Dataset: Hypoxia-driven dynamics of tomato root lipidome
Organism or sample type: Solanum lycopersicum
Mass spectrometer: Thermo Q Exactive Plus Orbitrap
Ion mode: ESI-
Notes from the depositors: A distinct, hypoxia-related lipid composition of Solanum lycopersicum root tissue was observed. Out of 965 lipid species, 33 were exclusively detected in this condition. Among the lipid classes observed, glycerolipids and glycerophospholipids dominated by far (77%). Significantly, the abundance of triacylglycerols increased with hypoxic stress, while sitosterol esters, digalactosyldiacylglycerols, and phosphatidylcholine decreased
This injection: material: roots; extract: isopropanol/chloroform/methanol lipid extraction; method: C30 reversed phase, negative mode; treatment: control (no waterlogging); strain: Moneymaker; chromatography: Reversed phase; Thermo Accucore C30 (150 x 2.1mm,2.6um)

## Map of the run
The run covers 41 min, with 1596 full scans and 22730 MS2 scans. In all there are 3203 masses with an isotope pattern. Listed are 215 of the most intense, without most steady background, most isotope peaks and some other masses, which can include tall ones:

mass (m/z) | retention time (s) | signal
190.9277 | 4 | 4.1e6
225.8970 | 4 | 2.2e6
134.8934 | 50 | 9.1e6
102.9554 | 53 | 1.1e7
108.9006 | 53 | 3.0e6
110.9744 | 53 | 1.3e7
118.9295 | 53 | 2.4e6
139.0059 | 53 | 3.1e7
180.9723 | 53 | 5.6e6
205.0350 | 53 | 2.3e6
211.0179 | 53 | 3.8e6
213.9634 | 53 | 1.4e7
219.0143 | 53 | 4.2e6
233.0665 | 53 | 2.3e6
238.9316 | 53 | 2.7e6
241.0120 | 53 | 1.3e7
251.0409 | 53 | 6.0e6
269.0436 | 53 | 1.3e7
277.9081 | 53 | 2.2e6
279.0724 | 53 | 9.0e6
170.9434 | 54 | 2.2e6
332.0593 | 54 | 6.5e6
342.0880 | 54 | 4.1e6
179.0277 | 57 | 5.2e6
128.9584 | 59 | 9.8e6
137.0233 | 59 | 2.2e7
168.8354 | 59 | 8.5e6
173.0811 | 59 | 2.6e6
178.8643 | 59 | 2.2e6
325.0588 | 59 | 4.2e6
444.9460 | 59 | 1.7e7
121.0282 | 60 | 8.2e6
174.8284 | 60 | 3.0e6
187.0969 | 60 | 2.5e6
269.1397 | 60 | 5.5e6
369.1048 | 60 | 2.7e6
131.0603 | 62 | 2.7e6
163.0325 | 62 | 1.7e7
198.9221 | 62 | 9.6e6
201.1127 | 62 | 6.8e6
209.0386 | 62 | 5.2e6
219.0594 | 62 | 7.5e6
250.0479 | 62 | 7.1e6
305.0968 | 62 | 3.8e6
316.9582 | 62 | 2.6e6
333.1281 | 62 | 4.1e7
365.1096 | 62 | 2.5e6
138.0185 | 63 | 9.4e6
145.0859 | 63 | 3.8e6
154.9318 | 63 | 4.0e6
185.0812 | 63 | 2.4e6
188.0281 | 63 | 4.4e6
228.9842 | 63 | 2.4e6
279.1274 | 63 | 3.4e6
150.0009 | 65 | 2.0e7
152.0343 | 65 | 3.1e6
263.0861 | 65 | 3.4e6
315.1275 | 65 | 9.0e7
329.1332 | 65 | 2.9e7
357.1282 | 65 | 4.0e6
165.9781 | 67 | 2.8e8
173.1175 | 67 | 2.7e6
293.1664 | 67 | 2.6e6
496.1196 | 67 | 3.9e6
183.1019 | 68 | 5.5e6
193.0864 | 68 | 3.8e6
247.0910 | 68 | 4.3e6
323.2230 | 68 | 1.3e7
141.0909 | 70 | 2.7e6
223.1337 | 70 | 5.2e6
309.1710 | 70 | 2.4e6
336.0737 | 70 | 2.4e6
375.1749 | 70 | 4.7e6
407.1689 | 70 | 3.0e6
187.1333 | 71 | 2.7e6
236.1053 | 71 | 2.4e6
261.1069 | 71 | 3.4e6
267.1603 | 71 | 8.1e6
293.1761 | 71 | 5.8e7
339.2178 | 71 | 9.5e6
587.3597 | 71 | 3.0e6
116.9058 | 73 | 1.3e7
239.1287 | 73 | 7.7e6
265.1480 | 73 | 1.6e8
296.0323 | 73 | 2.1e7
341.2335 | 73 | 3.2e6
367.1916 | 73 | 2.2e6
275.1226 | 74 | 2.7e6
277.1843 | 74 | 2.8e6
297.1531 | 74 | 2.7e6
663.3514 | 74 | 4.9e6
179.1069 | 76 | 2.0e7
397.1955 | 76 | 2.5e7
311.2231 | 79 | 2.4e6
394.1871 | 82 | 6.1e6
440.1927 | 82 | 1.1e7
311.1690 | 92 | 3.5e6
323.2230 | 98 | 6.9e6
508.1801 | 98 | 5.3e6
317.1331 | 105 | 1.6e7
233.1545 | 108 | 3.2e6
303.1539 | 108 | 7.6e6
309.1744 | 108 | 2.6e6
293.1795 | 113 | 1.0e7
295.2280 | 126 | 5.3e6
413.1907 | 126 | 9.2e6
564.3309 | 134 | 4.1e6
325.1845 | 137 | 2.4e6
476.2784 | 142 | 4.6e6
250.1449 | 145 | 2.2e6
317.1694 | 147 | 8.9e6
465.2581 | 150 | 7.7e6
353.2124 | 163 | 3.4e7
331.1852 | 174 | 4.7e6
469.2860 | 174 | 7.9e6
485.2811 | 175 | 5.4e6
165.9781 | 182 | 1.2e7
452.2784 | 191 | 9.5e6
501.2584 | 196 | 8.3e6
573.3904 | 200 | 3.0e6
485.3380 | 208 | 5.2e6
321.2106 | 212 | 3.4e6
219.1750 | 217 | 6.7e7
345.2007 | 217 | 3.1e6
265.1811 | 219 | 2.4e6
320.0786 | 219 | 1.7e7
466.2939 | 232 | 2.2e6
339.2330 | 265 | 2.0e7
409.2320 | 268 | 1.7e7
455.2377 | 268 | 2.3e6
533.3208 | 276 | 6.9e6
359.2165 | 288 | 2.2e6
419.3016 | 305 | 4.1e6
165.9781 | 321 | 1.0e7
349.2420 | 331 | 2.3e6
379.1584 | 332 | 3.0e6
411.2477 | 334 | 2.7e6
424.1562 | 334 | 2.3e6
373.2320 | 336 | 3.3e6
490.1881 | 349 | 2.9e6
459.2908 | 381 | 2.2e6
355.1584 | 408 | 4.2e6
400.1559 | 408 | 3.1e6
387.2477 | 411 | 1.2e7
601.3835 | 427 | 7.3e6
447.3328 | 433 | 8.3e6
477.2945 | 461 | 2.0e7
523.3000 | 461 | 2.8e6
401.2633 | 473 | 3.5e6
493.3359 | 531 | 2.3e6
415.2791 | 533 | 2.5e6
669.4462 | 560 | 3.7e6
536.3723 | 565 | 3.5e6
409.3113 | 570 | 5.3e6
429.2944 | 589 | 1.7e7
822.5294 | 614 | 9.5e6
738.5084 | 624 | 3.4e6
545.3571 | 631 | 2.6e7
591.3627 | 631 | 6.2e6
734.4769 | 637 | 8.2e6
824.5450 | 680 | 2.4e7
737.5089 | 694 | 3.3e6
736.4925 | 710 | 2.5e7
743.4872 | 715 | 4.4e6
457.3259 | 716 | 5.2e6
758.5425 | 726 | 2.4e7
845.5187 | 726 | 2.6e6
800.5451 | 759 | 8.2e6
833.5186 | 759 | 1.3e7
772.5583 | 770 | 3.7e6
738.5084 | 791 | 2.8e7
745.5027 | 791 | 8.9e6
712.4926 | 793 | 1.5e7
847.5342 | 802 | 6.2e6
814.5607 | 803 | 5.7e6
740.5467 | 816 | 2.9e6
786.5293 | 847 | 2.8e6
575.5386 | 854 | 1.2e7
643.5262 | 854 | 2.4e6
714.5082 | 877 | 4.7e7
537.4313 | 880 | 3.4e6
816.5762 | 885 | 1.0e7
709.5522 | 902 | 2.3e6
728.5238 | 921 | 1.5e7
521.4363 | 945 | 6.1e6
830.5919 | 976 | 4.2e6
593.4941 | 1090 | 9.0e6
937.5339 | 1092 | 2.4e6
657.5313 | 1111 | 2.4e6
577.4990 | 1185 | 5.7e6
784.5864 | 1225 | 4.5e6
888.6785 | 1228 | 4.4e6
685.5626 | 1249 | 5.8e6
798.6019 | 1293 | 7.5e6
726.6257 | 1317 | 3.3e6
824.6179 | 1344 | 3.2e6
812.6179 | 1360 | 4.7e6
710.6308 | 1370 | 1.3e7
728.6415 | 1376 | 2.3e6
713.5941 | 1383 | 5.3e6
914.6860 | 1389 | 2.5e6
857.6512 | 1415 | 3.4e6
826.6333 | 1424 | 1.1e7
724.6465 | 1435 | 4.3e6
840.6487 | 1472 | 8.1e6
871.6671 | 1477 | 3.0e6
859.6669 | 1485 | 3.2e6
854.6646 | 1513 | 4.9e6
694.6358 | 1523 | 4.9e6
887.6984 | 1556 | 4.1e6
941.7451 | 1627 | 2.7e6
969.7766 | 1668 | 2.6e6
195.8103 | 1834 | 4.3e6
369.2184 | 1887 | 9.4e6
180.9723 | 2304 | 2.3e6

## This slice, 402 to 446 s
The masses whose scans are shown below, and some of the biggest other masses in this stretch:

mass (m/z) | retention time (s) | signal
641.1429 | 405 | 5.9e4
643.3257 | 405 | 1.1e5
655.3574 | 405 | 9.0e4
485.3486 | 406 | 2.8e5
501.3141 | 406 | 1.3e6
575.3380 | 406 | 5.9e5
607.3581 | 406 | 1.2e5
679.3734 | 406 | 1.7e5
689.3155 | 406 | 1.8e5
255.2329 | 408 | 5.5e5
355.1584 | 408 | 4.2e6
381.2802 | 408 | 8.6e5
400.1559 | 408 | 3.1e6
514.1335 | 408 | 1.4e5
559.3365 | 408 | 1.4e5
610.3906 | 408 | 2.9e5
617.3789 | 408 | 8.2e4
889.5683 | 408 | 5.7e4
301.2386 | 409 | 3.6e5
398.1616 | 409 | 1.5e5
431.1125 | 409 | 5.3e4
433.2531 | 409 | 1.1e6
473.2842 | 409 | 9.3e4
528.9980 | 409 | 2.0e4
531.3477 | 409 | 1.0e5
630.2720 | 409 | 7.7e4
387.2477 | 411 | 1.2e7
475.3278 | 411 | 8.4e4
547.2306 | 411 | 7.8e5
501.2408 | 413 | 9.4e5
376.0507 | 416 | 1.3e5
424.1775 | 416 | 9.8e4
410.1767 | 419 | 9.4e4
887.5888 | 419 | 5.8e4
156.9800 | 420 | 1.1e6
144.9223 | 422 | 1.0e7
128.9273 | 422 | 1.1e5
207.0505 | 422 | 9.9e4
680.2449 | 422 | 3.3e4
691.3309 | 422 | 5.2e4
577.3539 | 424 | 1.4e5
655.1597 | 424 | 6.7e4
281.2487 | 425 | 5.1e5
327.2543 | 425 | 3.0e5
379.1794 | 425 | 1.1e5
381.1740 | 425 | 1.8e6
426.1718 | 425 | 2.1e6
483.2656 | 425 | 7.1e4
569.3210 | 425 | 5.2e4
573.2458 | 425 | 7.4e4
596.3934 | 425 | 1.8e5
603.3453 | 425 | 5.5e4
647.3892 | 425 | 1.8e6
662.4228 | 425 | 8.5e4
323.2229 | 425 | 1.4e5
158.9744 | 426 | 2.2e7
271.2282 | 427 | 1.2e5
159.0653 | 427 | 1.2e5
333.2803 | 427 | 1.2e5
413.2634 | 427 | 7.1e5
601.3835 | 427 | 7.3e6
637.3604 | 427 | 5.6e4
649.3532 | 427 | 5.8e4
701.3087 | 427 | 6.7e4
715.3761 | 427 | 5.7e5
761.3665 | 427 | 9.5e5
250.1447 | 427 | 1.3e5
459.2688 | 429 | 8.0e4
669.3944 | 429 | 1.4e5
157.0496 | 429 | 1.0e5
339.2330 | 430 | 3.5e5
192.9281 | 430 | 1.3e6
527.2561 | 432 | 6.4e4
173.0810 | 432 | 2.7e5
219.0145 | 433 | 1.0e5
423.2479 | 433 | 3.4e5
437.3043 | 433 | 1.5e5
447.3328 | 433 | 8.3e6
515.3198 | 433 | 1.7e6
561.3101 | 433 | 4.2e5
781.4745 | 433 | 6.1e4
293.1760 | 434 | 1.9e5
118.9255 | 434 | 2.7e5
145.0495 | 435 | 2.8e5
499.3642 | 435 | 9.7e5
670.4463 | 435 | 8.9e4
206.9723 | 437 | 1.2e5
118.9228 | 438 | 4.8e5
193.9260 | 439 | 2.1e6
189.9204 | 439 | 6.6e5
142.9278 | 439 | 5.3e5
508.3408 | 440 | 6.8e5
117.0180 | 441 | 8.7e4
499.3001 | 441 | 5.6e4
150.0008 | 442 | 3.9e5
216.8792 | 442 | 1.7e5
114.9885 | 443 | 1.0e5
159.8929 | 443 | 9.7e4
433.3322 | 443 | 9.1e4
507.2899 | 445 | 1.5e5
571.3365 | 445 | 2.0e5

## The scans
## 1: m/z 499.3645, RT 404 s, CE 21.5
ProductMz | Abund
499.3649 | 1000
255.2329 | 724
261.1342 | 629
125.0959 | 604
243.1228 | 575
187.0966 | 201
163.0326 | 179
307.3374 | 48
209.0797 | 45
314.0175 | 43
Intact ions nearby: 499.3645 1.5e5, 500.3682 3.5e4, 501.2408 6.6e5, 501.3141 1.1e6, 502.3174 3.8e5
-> The ion is C28H51O7-. Class: Glycerolipids.
Fragment ions: 187.0966 C9H15O4- | 243.1228 C12H19O5- | 255.2329 C16H31O2- | 261.1342 C12H21O6- | 307.3374 C22H43- (C6H8O7 lost) | 499.3649 C28H51O7- (precursor)

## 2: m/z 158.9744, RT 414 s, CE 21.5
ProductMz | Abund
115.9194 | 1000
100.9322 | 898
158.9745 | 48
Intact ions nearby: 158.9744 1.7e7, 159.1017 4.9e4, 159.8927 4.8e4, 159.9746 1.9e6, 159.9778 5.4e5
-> Reads as inorganic or metal-containing ion.

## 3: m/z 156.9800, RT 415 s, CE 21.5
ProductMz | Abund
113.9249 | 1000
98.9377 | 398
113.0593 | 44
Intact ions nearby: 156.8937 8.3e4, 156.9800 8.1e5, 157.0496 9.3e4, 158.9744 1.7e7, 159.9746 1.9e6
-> Reads as inorganic or metal-containing ion.

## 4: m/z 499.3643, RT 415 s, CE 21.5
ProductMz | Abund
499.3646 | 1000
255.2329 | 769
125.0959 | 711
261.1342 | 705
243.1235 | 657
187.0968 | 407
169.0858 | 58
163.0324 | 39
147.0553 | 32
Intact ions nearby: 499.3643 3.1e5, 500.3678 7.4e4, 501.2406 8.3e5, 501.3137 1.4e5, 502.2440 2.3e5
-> The ion is C28H51O7-. Class: Glycerolipids.
Fragment ions: 187.0968 C9H15O4- | 243.1235 C12H19O5- | 255.2329 C16H31O2- | 261.1342 C12H21O6- | 499.3646 C28H51O7- (precursor)

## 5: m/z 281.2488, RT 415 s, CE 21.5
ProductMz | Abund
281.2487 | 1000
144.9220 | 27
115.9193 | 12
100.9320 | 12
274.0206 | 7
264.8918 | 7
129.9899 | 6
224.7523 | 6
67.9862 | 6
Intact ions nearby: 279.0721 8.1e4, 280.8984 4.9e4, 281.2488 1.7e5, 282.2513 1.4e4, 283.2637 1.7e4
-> Tentative composition C18H33O2-.

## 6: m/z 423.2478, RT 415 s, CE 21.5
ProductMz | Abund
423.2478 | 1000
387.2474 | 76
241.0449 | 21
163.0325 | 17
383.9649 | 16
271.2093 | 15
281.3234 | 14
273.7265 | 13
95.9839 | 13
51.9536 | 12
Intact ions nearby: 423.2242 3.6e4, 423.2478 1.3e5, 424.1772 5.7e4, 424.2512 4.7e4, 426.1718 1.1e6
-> Candidate ion formulas, none certain: C26H35N2OS- 0.09.

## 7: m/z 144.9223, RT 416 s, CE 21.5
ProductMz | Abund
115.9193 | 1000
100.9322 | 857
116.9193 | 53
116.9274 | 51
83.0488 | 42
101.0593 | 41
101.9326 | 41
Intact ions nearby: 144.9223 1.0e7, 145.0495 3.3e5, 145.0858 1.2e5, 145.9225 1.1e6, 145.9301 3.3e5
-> Reads as inorganic or metal-containing ion.

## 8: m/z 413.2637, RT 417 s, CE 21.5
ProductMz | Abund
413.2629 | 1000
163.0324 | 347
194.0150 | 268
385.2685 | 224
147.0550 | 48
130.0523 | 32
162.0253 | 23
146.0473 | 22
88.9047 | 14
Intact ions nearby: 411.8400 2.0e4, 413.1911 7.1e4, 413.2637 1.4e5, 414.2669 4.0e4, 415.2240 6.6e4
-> Precursor loses CO to 385.2685.

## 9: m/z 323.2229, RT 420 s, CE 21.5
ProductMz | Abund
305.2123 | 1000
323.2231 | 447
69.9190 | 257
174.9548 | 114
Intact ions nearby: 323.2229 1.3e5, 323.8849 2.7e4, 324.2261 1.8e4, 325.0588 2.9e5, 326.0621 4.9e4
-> The ion is C19H31O4-.
Fragment ions: 305.2123 C19H29O3- (H2O lost) | 323.2231 C19H31O4- (precursor)

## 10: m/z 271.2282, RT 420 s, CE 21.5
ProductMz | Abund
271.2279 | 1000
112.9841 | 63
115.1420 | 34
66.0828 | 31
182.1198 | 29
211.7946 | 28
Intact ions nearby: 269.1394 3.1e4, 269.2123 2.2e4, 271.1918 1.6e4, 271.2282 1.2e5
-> Tentative composition C16H31O3-. This scan alone may not settle the call.

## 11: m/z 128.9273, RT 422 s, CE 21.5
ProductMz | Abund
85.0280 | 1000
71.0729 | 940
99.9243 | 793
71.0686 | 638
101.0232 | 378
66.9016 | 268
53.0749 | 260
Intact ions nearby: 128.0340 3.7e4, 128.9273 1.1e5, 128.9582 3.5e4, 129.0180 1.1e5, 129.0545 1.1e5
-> Reads as inorganic or metal-containing ion. This scan alone may not settle the call. The spectrum may be mixed.

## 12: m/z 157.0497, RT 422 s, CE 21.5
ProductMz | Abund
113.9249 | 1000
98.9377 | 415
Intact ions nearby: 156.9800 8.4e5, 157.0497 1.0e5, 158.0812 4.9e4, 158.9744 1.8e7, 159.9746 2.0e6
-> Reads as inorganic or metal-containing ion. The spectrum may be mixed.

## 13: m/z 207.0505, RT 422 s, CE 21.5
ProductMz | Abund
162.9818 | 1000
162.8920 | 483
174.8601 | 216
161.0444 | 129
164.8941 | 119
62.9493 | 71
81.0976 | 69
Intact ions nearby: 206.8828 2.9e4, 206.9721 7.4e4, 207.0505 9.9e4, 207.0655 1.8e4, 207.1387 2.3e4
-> Reads as inorganic or metal-containing ion. The spectrum may be mixed.

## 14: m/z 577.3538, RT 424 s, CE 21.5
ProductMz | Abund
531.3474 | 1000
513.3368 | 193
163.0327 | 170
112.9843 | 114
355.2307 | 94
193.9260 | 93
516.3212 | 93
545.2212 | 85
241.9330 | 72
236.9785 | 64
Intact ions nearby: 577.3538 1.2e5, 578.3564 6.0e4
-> Tentative composition C36H49O6-.
Fragment ions: 513.3368 C35H45O3- (CH2O2 + H2O lost) | 531.3474 C35H47O4- (CH2O2 lost)

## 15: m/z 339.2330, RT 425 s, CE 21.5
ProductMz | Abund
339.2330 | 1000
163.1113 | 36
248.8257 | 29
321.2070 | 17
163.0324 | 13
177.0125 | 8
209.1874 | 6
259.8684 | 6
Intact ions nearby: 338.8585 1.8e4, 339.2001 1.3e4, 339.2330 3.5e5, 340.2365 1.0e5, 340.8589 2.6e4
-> The ion is C23H31O2-.

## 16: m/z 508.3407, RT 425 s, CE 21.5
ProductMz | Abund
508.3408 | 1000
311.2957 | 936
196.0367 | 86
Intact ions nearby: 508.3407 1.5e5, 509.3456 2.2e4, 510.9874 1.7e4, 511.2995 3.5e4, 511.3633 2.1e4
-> Lipid: LPE 20:0 (C25H52NO7P, [M-H]-).
Fragment ions: 311.2957 C20H39O2- (C5H12NO5P lost) | 508.3408 C25H51NO7P- (precursor)

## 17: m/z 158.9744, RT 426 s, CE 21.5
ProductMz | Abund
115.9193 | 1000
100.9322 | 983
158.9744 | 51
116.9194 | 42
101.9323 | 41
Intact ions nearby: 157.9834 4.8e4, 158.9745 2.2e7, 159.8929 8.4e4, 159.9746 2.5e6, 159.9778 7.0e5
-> Reads as inorganic or metal-containing ion.

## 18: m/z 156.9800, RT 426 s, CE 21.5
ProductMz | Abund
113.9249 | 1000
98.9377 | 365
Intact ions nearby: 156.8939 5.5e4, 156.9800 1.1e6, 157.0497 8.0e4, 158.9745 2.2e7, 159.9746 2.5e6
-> Reads as inorganic or metal-containing ion.

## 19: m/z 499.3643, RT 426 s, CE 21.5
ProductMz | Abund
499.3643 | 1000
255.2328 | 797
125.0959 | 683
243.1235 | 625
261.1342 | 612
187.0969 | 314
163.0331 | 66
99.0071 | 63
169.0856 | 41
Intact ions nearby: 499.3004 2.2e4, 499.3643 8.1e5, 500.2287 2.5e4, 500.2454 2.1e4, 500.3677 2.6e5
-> The ion is C28H51O7-. Class: Glycerolipids.
Fragment ions: 187.0969 C9H15O4- | 243.1235 C12H19O5- | 255.2328 C16H31O2- | 261.1342 C12H21O6- | 499.3643 C28H51O7- (precursor)

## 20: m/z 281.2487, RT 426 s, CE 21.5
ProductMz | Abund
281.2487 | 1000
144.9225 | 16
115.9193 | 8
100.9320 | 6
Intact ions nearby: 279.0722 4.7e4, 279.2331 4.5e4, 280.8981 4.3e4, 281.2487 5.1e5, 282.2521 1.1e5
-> Tentative composition C18H33O2-.

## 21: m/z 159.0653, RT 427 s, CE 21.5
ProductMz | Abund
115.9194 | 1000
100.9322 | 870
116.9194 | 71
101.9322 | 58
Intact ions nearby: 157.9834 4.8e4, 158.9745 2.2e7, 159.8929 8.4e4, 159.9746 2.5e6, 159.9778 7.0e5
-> Reads as inorganic or metal-containing ion. The spectrum may be mixed.

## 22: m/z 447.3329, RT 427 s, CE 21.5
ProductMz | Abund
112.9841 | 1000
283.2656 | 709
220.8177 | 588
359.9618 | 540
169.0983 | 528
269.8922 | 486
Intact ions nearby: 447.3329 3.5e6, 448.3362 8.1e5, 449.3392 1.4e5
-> Tentative composition C24H47O7-. Some main peaks are unassigned, so the spectrum may be mixed.

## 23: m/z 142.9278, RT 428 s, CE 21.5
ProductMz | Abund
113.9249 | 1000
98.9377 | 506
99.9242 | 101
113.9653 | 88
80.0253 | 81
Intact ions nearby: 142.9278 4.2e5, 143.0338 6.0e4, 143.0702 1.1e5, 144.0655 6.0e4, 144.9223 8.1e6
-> Reads as inorganic or metal-containing ion.

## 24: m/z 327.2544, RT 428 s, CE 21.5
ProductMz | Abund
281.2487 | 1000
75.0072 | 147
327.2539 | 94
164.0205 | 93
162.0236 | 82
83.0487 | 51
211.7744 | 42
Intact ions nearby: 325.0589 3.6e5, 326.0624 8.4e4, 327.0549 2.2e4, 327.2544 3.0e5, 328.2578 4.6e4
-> The ion is C19H35O4-. Class: Fatty Acyls.
Fragment ions: 281.2487 C18H33O2- (CH2O2 lost) | 327.2539 C19H35O4- (precursor)

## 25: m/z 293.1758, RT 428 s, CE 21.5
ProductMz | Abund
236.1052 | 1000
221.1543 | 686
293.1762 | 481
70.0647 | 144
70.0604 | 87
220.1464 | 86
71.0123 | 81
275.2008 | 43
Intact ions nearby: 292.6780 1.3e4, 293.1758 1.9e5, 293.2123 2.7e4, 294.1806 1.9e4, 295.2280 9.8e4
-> C17H25O4-; most likely C17H26O4 as [M-H]-. No structure assigned.
Fragment ions: 221.1543 C14H21O2- (C3H4O2 lost) | 236.1052 C13H16O4-• | 293.1762 C17H25O4- (precursor)
Chance of each structure for C17H26O4 [M-H]-: CC(C)(C)C1=CC(O)(CCC(=O)O)C=C(C(C)(C)C)C1=O, p=36% | CCOC(=O)C1=CC(O)(C(C)(C)C)C(=O)C(C(C)(C)C)=C1, p=4% | (3,5-ditert-butyl-4-hydroxyphenyl) 3-hydroxypropanoate, CC(C)(C)c1cc(OC(=O)CCO)cc(C(C)(C)C)c1O, p=4% | other, p=56%

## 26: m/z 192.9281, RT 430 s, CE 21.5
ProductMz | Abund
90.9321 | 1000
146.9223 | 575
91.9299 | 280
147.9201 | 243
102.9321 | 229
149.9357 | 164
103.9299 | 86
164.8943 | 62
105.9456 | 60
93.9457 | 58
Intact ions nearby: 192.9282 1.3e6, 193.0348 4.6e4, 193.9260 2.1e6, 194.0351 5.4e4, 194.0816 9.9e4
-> Reads as inorganic or metal-containing ion.

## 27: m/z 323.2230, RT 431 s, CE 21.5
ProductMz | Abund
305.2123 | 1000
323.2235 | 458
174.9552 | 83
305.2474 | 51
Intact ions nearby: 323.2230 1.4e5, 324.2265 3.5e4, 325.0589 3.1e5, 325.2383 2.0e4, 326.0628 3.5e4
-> The ion is C19H31O4-.
Fragment ions: 305.2123 C19H29O3- (H2O lost) | 323.2235 C19H31O4- (precursor)

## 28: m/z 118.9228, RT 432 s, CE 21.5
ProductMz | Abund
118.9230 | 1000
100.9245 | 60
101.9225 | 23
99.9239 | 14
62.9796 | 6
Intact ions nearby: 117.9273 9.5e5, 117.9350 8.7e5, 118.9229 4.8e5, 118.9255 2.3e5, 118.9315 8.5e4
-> Reads as inorganic or metal-containing ion.

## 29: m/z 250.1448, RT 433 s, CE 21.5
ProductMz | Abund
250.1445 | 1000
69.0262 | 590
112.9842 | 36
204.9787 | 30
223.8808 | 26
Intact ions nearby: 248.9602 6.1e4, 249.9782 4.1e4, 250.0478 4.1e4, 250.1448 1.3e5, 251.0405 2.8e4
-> Reads as inorganic or metal-containing ion. This scan alone may not settle the call.

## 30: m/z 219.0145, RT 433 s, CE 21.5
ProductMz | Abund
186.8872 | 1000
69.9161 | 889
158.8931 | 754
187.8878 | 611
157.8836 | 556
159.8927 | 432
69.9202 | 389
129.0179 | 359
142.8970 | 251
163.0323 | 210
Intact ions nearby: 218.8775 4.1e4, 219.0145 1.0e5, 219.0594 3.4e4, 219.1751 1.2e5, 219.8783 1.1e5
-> Reads as inorganic or metal-containing ion. The spectrum may be mixed.

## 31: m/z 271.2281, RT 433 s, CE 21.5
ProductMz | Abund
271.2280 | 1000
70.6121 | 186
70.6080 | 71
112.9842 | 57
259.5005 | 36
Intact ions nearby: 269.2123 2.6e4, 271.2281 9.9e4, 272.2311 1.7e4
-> Tentative composition C16H31O3-. This scan alone may not settle the call.

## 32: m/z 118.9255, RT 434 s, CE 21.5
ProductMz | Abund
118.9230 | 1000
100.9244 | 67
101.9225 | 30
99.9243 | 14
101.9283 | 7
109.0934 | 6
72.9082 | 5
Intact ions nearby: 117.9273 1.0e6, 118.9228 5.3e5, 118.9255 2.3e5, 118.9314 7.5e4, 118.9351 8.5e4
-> Reads as inorganic or metal-containing ion.

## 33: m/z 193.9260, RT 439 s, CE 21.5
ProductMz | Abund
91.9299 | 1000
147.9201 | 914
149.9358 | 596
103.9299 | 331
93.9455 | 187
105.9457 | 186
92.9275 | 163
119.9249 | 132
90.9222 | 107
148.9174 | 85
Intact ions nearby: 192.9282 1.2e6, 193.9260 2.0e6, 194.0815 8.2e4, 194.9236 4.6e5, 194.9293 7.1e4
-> Reads as inorganic or metal-containing ion.

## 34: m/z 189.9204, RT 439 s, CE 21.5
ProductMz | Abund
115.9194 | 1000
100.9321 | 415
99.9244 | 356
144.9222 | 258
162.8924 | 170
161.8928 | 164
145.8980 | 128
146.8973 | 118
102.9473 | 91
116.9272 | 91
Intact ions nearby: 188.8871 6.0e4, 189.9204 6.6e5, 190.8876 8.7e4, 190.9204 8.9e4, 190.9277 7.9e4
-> Reads as inorganic or metal-containing ion.

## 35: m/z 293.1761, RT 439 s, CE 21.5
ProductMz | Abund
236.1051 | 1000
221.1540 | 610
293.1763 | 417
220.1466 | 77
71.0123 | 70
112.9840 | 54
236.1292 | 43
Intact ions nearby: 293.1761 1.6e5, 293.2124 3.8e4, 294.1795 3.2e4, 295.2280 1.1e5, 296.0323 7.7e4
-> The ion is C17H25O4-.
Fragment ions: 221.1540 C14H21O2- (C3H4O2 lost) | 236.1051 C13H16O4-• | 293.1763 C17H25O4- (precursor)

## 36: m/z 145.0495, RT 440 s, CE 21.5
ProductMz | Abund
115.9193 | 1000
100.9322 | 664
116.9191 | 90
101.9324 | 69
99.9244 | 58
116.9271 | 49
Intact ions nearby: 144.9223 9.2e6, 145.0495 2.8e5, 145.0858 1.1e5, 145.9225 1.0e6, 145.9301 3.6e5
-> Reads as inorganic or metal-containing ion. The spectrum may be mixed.

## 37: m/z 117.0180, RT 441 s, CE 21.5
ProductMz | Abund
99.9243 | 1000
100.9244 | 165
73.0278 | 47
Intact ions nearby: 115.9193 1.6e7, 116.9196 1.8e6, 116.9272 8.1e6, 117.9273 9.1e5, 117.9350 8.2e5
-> Reads as inorganic or metal-containing ion. The spectrum may be mixed.

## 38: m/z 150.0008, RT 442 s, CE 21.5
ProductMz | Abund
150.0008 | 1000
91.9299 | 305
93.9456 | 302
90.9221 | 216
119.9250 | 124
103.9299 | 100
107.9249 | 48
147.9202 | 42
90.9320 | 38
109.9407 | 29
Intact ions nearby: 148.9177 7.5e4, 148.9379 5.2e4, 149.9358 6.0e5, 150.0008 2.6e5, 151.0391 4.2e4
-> Reads as inorganic or metal-containing ion. The spectrum may be mixed.

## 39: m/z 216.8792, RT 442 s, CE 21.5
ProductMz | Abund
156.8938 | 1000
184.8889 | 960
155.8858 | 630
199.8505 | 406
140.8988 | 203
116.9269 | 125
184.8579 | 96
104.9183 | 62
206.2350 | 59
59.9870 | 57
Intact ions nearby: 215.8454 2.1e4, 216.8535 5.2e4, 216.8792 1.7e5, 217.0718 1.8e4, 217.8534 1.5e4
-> Reads as inorganic or metal-containing ion.

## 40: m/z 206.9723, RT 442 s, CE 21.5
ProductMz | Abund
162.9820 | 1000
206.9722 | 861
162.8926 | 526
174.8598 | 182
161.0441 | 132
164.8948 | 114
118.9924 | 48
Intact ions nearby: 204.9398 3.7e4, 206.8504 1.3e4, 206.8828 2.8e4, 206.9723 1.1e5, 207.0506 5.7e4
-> Reads as inorganic or metal-containing ion.

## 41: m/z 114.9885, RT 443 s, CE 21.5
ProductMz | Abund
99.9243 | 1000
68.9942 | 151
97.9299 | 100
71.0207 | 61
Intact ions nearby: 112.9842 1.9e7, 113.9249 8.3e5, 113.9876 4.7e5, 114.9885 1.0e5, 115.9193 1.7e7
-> Reads as inorganic or metal-containing ion. This scan alone may not settle the call. The spectrum may be mixed.

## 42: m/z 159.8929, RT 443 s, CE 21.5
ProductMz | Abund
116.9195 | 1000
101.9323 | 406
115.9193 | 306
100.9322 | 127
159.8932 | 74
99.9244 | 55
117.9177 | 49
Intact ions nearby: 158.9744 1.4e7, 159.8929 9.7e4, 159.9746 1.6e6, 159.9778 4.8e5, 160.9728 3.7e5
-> Reads as inorganic or metal-containing ion. The spectrum may be mixed.

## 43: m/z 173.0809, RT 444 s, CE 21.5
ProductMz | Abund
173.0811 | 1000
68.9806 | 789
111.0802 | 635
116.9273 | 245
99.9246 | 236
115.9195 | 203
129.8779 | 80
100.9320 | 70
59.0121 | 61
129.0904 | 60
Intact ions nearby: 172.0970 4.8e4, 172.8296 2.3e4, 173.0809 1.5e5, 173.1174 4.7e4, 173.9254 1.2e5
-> Reads as inorganic or metal-containing ion. This scan alone may not settle the call.

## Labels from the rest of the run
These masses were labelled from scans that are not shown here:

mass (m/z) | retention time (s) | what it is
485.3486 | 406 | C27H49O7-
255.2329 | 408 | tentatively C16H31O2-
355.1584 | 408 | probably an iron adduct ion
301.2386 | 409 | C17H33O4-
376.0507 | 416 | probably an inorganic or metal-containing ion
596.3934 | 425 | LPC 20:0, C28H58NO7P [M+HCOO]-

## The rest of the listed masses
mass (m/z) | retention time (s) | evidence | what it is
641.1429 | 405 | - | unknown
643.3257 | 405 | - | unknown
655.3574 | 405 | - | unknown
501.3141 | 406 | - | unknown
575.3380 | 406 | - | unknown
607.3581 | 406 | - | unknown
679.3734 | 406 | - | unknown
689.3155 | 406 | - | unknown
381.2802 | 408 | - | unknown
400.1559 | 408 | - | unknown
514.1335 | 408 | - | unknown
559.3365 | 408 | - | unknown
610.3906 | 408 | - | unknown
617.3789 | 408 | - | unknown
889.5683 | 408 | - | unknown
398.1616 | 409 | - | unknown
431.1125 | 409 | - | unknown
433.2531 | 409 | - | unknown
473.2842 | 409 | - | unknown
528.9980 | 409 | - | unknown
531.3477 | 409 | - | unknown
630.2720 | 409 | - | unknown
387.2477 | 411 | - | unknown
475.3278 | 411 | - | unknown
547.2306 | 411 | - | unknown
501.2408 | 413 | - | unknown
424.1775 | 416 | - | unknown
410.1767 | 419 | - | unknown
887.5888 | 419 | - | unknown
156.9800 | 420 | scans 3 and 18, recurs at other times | probably an inorganic or metal-containing ion (perhaps background, or a peak's tail)
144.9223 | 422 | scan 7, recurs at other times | probably an inorganic or metal-containing ion (perhaps background, or a peak's tail)
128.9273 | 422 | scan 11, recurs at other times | probably an inorganic or metal-containing ion (perhaps background, or a peak's tail)
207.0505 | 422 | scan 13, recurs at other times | probably an inorganic or metal-containing ion (perhaps background, or a peak's tail)
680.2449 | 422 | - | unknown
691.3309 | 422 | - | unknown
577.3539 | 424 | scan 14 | tentatively C36H49O6-
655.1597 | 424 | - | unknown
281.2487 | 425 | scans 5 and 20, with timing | C18H33O2-, probably an in-source fragment of the molecule that gives 327.2543 (C19H35O4-)
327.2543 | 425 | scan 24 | C19H35O4-
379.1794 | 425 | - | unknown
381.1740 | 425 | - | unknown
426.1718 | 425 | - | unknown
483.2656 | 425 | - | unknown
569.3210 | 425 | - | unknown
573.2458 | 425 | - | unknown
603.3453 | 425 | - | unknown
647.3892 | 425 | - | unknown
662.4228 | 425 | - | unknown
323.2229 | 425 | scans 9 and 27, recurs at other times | C19H31O4- (perhaps background, or a peak's tail)
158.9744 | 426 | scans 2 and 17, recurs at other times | probably an inorganic or metal-containing ion (perhaps background, or a peak's tail)
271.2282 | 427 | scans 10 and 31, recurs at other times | tentatively C16H31O3- (perhaps background, or a peak's tail)
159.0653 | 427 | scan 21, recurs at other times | probably an inorganic or metal-containing ion (perhaps background, or a peak's tail)
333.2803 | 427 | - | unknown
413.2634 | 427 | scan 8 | unknown
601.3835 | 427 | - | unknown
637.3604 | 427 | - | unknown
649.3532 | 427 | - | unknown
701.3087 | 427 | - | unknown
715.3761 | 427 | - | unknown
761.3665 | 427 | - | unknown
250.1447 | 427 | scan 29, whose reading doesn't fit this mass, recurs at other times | unknown (perhaps background, or a peak's tail)
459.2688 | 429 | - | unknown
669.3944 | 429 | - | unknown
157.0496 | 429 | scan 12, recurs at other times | probably an inorganic or metal-containing ion (perhaps background, or a peak's tail)
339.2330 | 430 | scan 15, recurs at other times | probably C23H31O2- (perhaps background, or a peak's tail)
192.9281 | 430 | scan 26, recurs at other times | probably an inorganic or metal-containing ion (perhaps background, or a peak's tail)
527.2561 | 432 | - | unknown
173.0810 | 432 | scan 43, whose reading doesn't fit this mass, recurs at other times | unknown (perhaps background, or a peak's tail)
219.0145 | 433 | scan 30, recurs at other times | probably an inorganic or metal-containing ion (perhaps background, or a peak's tail)
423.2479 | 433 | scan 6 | unknown
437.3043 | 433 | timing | probably [M+Cl]- of the molecule that gives 447.3328 (tentatively C23H46O5)
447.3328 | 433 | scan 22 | tentatively C24H47O7- (the spectrum may be mixed), which with 437.3043 and 515.3198 fits [M+HCOO]- of C23H46O5
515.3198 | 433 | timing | probably [M+HCOO+HCOONa]- of the molecule that gives 447.3328 (tentatively C23H46O5)
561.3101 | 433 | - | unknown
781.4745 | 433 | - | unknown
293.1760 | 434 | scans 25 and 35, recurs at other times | probably C17H26O4 [M-H]- (perhaps background, or a peak's tail)
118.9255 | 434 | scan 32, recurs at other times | probably an inorganic or metal-containing ion (perhaps background, or a peak's tail)
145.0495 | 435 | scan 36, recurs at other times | probably an inorganic or metal-containing ion (perhaps background, or a peak's tail)
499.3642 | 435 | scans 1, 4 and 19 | C28H51O7-
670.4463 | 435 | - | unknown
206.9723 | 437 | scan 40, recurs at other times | probably an inorganic or metal-containing ion (perhaps background, or a peak's tail)
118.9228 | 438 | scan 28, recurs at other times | probably an inorganic or metal-containing ion (perhaps background, or a peak's tail)
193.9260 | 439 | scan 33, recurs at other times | probably an inorganic or metal-containing ion (perhaps background, or a peak's tail)
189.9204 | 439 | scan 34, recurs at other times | probably an inorganic or metal-containing ion (perhaps background, or a peak's tail)
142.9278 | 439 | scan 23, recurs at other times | probably an inorganic or metal-containing ion (perhaps background, or a peak's tail)
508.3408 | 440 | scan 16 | LPE 20:0, C25H52NO7P [M-H]-
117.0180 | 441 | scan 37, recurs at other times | probably an inorganic or metal-containing ion (perhaps background, or a peak's tail)
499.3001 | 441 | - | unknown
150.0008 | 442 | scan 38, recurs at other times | probably an inorganic or metal-containing ion (perhaps background, or a peak's tail)
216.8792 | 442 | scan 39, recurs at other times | probably an inorganic or metal-containing ion (perhaps background, or a peak's tail)
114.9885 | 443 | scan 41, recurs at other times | probably an inorganic or metal-containing ion (perhaps background, or a peak's tail)
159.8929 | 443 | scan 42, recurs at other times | probably an inorganic or metal-containing ion (perhaps background, or a peak's tail)
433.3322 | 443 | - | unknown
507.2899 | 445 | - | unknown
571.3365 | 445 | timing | probably [M+NO3]- of the molecule that gives 508.3408 (LPE 20:0)

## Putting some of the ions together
- At 433 s, 3 masses probably come from one molecule, C23H46O5: 447.3328 [M+HCOO]-, 437.3043 [M+Cl]- and 515.3198 [M+HCOO+HCOONa]-.
- At 440 s, 2 masses probably come from one molecule, LPE 20:0 (C25H52NO7P): 508.3408 [M-H]- and 571.3365 [M+NO3]-.